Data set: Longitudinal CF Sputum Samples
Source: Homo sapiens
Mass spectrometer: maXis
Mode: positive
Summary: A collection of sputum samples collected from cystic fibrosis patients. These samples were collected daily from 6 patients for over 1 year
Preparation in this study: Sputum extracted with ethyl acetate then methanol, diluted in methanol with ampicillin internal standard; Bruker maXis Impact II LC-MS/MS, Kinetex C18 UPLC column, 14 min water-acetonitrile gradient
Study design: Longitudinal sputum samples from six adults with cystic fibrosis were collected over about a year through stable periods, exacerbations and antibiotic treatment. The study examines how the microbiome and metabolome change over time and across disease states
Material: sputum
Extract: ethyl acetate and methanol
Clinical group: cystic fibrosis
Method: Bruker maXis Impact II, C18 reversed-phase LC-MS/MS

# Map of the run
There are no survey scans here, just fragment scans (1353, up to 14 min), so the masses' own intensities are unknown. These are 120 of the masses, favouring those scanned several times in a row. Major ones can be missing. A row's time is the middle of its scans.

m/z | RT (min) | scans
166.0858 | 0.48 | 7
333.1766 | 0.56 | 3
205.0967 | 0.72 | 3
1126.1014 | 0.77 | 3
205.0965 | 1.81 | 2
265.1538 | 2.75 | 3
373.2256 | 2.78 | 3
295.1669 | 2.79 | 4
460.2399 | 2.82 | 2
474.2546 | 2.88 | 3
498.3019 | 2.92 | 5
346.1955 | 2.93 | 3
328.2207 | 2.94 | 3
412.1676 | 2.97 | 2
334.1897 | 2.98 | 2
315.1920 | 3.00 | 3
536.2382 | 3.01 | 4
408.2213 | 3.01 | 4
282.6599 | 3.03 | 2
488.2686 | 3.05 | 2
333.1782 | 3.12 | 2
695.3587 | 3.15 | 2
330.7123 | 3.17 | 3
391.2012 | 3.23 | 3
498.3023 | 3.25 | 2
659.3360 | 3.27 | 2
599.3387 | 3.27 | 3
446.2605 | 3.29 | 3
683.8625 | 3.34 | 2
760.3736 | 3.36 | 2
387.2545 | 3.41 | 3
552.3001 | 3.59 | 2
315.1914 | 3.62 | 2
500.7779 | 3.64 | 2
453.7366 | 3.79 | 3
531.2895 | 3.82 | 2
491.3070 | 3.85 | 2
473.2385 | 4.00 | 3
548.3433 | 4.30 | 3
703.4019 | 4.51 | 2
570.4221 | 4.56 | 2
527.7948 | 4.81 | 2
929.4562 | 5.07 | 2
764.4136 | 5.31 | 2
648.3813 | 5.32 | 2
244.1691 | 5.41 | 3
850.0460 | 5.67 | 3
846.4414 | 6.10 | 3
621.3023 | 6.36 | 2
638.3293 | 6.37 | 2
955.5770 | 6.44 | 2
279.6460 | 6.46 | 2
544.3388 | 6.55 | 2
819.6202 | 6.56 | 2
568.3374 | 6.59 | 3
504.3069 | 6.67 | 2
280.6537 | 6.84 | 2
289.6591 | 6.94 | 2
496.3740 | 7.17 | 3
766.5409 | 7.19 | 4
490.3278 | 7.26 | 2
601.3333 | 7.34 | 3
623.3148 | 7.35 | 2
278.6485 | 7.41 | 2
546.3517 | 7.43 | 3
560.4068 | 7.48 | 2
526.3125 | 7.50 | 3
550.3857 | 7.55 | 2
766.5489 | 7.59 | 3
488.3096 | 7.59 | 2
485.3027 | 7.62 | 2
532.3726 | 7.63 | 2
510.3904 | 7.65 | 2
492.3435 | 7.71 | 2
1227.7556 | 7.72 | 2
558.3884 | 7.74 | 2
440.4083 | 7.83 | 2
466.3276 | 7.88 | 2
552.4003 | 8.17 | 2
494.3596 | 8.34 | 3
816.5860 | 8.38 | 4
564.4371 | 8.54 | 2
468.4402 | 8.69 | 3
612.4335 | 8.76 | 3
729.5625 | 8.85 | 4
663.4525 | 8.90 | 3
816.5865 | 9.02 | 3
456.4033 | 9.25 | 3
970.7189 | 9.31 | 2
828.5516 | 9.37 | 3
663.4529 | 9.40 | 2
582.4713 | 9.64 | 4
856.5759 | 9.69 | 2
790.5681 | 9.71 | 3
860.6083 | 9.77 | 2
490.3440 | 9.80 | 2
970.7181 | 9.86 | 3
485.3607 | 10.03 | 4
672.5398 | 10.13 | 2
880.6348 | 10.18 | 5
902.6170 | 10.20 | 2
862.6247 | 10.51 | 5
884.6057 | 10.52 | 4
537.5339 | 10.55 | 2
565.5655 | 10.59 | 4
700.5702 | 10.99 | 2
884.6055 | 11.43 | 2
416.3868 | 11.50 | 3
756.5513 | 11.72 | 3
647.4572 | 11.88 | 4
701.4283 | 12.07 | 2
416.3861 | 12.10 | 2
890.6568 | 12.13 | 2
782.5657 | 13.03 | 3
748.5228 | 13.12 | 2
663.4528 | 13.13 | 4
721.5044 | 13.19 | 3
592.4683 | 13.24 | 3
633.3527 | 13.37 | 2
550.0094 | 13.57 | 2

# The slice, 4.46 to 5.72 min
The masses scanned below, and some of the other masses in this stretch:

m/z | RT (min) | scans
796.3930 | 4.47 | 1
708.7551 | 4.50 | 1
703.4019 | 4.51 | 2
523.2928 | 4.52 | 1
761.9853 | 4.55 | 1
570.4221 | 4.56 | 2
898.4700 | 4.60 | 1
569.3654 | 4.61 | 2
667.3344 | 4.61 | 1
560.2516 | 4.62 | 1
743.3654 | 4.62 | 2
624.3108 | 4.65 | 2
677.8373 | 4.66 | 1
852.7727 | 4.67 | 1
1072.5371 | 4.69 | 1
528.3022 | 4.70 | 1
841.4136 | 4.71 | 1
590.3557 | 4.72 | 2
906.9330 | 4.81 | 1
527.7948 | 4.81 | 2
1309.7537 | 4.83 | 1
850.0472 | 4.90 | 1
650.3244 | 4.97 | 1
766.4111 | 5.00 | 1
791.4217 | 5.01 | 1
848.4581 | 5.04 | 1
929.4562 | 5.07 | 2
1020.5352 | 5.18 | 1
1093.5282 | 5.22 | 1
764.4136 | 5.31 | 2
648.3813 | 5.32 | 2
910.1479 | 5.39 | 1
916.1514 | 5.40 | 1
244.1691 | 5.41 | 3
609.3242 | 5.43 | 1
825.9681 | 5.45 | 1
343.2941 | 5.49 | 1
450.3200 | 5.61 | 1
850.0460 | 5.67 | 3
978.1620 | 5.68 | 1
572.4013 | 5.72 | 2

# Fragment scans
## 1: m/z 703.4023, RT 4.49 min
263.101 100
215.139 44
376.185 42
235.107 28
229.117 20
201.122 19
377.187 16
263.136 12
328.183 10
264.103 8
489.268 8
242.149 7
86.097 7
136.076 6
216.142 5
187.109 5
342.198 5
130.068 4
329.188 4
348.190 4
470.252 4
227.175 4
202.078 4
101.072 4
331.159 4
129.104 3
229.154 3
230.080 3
Ion C35H55N6O9+, likely [M+H]+ of C35H54N6O9; structure open. This scan alone may not settle the call. Estimated probability 0.92.
Peak assignments:
- 376.185 = C19H26N3O5+
- 342.198 = C11H28N5O7+
- 242.149 = C11H20N3O3+
- 235.107 = C12H15N2O3+
- 229.117 = C10H17N2O4+
- 215.139 = C10H19N2O3+
- 201.122 = C9H17N2O3+
- 136.076 = C8H10NO+

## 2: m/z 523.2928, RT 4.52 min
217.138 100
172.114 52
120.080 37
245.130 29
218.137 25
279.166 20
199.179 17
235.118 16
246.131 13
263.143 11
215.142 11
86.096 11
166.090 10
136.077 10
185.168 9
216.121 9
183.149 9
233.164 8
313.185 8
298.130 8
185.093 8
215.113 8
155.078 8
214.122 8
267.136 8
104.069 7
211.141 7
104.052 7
Best ion formula, uncertain: C26H43N4O5S+. This scan alone may not settle the call.

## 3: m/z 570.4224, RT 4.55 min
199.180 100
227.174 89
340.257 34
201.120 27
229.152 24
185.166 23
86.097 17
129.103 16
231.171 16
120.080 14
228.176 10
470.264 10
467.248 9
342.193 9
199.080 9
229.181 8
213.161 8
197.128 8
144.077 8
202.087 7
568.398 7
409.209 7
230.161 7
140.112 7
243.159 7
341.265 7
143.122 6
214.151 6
Best ion formula, uncertain: C29H56N5O6+. Estimated probability 0.57.
Peak assignments:
- 340.257 = C18H34N3O3+
- 231.171 = C11H23N2O3+
- 230.161 = C9H20N5O2+
- 227.174 = C12H23N2O2+
- 202.087 = C12H12NO2+
- 199.180 = C11H23N2O+
- 197.128 = C10H17N2O2+
- 144.077 = C5H10N3O2+
- 129.103 = C6H13N2O+
- 120.080 = C8H10N+
- 86.097 = C5H12N+
Ranked candidates for C29H55N5O6 [M+H]+:
- 0.07 CC(C)CC(N)C(=O)NC(C(=O)NC(CC(C)C)C(=O)NC(CC(C)C)C(=O)NC(CC(C)C)C(=O)O)C(C)C
- 0.06 CCC(C)C(N)C(=O)NC(C(=O)NC(C(=O)NC(C(=O)NC(C(=O)O)C(C)C)C(C)CC)C(C)CC)C(C)CC
- 0.04 CCC(C)C(NC(=O)C(N)CC(C)C)C(=O)NC(C(=O)NC(C(=O)NC(C(=O)O)C(C)C)C(C)CC)C(C)CC (in silico)
- 0.83 none of these

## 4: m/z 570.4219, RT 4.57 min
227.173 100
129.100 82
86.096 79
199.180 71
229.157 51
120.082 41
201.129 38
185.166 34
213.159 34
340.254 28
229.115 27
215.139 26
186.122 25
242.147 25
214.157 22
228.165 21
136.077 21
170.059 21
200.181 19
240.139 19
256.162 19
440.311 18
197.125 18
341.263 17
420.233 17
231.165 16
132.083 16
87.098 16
Best ion formula, uncertain: C29H56N5O6+. This scan alone may not settle the call. Estimated probability 0.72.
Peak assignments:
- 440.311 = C23H42N3O5+ (C6H14N2O lost)
- 340.254 = C13H34N5O5+
- 229.157 = C14H19N3+•
- 229.115 = C5H17N4O6+
- 215.139 = C10H19N2O3+
- 213.159 = C11H21N2O2+
- 199.180 = C11H23N2O+
- 197.125 = C5H17N4O4+
- 186.122 = C8H16N3O2+
- 170.059 = C11H8NO+
- 86.096 = C5H12N+

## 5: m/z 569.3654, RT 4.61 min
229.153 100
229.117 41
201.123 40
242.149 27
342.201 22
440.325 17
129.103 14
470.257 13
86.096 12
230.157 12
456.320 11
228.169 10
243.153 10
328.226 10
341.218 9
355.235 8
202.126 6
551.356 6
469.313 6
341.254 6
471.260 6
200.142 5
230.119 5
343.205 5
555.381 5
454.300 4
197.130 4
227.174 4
Best ion formula, uncertain: C27H49N6O7+. This scan alone may not settle the call. Estimated probability 0.80.
Peak assignments:
- 551.356 = C27H47N6O6+ (H2O lost)
- 470.257 = C21H36N5O7+ (C6H13N lost)
- 454.300 = C22H40N5O5+ (C5H9NO2 lost)
- 342.201 = C16H28N3O5+
- 341.254 = C17H33N4O3+
- 341.218 = C16H29N4O4+
- 328.226 = C21H30NO2+
- 242.149 = C11H20N3O3+
- 227.174 = C12H23N2O2+
- 201.123 = C9H17N2O3+
- 200.142 = C14H18N+
- 86.096 = C5H12N+

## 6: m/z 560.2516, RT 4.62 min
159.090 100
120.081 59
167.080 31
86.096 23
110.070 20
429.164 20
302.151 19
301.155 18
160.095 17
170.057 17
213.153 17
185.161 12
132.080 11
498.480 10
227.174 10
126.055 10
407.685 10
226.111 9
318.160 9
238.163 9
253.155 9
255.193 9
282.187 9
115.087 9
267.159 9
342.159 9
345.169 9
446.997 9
Ion C27H38N5O6S+, likely [M+H]+ of C27H37N5O6S; structure open. This scan alone may not settle the call. Estimated probability 0.74.
Peak assignments:
- 429.164 = C26H25N2O2S+
- 342.159 = C14H24N5O3S+
- 301.155 = C17H21N2O3+
- 282.187 = C16H28NOS+
- 253.155 = C13H21N2O3+
- 238.163 = C14H24NS+
- 170.057 = C8H10O4+•
- 167.080 = C6H9N5O+•
- 132.080 = C9H10N+
- 126.055 = C6H8NO2+
- 120.081 = C8H10N+
- 115.087 = C5H11N2O+
- 110.070 = C5H8N3+
- 86.096 = C5H12N+

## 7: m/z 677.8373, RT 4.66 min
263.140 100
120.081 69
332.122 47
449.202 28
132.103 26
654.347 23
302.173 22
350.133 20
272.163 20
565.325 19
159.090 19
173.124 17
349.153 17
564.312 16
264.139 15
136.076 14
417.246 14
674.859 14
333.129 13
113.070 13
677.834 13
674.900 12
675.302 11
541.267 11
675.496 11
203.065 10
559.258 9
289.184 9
By mass alone: 159.090 C10H11N2+, 136.076 C8H10NO+, 120.081 C8H10N+, 113.070 C5H9N2O+. Formula: undetermined. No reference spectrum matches.

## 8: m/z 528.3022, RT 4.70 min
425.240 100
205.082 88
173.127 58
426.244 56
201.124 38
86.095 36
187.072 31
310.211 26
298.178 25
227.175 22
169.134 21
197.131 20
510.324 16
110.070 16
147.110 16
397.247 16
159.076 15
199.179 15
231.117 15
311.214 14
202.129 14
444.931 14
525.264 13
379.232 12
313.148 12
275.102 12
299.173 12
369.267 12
By mass alone: 159.076 C6H11N2O3+. Formula: undetermined. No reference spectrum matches.

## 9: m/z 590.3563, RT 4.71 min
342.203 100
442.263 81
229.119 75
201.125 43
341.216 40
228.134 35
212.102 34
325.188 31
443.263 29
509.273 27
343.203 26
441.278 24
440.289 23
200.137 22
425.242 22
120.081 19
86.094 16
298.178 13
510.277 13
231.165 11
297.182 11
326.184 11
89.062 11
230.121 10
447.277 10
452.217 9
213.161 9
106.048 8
By mass alone: 120.081 C8H10N+. Formula: undetermined. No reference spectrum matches.

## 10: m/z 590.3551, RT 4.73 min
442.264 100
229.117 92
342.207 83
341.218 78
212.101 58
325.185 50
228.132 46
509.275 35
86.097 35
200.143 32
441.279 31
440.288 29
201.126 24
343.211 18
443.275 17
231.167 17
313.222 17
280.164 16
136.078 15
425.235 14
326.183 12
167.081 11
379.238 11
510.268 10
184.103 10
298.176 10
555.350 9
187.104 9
By mass alone: 86.097 C5H12N+. Formula: undetermined. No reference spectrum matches.

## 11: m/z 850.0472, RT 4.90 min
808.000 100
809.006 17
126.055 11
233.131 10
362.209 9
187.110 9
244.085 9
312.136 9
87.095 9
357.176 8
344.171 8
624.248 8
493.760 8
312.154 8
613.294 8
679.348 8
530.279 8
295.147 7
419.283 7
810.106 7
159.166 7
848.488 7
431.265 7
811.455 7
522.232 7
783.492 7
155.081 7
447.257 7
Precursor loses C3H6 to 808.000. By mass alone: 126.055 C6H8NO2+. Formula: undetermined. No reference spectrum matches.

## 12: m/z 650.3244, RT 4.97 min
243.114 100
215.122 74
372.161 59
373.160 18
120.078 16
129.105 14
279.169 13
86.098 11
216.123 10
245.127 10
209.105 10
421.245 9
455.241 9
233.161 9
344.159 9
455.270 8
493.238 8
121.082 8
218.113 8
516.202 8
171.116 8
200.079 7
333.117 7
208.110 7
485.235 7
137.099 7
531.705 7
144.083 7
By mass alone: 171.116 C13H15+. Formula: undetermined. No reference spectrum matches.

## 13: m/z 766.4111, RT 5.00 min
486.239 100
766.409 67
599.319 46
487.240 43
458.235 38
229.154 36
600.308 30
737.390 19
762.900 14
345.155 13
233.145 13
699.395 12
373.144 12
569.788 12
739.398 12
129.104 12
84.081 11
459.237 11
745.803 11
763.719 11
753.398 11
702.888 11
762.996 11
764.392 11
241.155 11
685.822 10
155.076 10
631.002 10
Precursor loses HCN to 739.398. By mass alone: 84.081 C5H10N+. Formula: undetermined. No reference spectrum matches.

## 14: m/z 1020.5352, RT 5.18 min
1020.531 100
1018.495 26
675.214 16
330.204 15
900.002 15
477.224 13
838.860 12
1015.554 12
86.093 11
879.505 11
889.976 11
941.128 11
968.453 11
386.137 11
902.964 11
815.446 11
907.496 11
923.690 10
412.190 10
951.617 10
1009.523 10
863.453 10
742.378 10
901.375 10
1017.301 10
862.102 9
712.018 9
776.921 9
Best ion formula, uncertain: C49H82NO21+.

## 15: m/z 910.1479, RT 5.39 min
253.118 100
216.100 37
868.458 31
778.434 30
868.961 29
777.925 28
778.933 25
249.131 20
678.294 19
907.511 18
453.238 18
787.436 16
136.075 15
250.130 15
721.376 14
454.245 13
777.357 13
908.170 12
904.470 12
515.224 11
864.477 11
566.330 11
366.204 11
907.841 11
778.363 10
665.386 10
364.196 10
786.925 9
Best ion formula, uncertain: C27H43N7O20P3S+. Much of the strong signal is not assigned to this ion.

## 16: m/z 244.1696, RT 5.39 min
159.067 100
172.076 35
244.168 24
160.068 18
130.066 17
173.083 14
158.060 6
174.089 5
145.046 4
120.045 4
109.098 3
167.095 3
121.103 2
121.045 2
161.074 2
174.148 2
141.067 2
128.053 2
Best ion formula, uncertain: C16H22NO+. This scan alone may not settle the call. Estimated probability 0.63.
Peak assignments:
- 244.168 = C16H22NO+ precursor
- 173.083 = C11H11NO+•
- 172.076 = C11H10NO+ (C5H12 lost)
- 159.067 = C10H9NO+•
- 158.060 = C10H8NO+ (C6H14 lost)
Ranked candidates for C16H21NO [M+H]+:
- 0.19 HHQ, CCCCCCCc1cc(=O)c2ccccc2[nH]1
- 0.05 2-(5-methylhexyl)-1H-quinolin-4-one, CC(C)CCCCc1cc(=O)c2ccccc2[nH]1
- 0.76 none of these

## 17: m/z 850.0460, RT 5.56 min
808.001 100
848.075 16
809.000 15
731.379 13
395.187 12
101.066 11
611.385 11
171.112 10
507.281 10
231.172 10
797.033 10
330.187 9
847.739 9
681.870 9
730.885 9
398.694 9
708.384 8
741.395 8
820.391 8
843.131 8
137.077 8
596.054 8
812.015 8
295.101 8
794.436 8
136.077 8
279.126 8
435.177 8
Precursor loses C3H6 to 808.001. Formula: undetermined. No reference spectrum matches.

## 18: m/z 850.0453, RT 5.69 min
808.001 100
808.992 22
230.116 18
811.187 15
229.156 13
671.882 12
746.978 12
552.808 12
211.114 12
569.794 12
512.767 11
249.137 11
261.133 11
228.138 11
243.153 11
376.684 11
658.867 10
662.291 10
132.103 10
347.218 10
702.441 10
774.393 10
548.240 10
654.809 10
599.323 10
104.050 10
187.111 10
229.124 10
Precursor loses C3H6 to 808.001. By mass alone: 104.050 C7H6N+. Formula: undetermined. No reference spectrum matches.

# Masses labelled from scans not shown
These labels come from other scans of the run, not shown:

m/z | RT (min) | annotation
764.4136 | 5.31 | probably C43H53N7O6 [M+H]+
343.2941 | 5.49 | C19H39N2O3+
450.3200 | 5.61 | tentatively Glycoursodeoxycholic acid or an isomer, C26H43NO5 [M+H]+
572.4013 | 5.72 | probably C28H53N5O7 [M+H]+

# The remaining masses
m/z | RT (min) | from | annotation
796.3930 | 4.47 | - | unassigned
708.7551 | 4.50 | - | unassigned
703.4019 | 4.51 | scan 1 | probably C35H54N6O9 [M+H]+
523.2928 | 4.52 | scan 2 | tentatively C26H43N4O5S+
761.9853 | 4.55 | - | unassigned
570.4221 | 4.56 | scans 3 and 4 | tentatively C29H56N5O6+
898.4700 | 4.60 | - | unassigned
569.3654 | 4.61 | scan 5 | tentatively C27H49N6O7+
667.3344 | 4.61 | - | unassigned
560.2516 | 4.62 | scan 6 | probably C27H37N5O6S [M+H]+
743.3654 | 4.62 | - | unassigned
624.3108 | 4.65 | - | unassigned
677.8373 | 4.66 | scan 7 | unassigned
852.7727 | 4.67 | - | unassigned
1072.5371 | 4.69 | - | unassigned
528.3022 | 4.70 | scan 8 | unassigned
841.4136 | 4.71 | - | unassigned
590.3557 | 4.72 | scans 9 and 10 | unassigned
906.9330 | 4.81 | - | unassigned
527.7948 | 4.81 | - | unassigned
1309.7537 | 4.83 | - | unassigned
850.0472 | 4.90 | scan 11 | unassigned
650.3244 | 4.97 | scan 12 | unassigned
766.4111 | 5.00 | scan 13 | unassigned
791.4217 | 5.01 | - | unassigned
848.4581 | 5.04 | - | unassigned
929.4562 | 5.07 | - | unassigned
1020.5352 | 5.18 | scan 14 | tentatively C49H82NO21+
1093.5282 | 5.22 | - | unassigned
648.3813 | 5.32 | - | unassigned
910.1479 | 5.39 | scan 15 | tentatively C27H43N7O20P3S+ (the spectrum may be mixed)
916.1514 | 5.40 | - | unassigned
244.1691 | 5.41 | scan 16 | tentatively C16H22NO+
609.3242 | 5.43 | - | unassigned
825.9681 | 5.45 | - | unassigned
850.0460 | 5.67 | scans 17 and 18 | unassigned
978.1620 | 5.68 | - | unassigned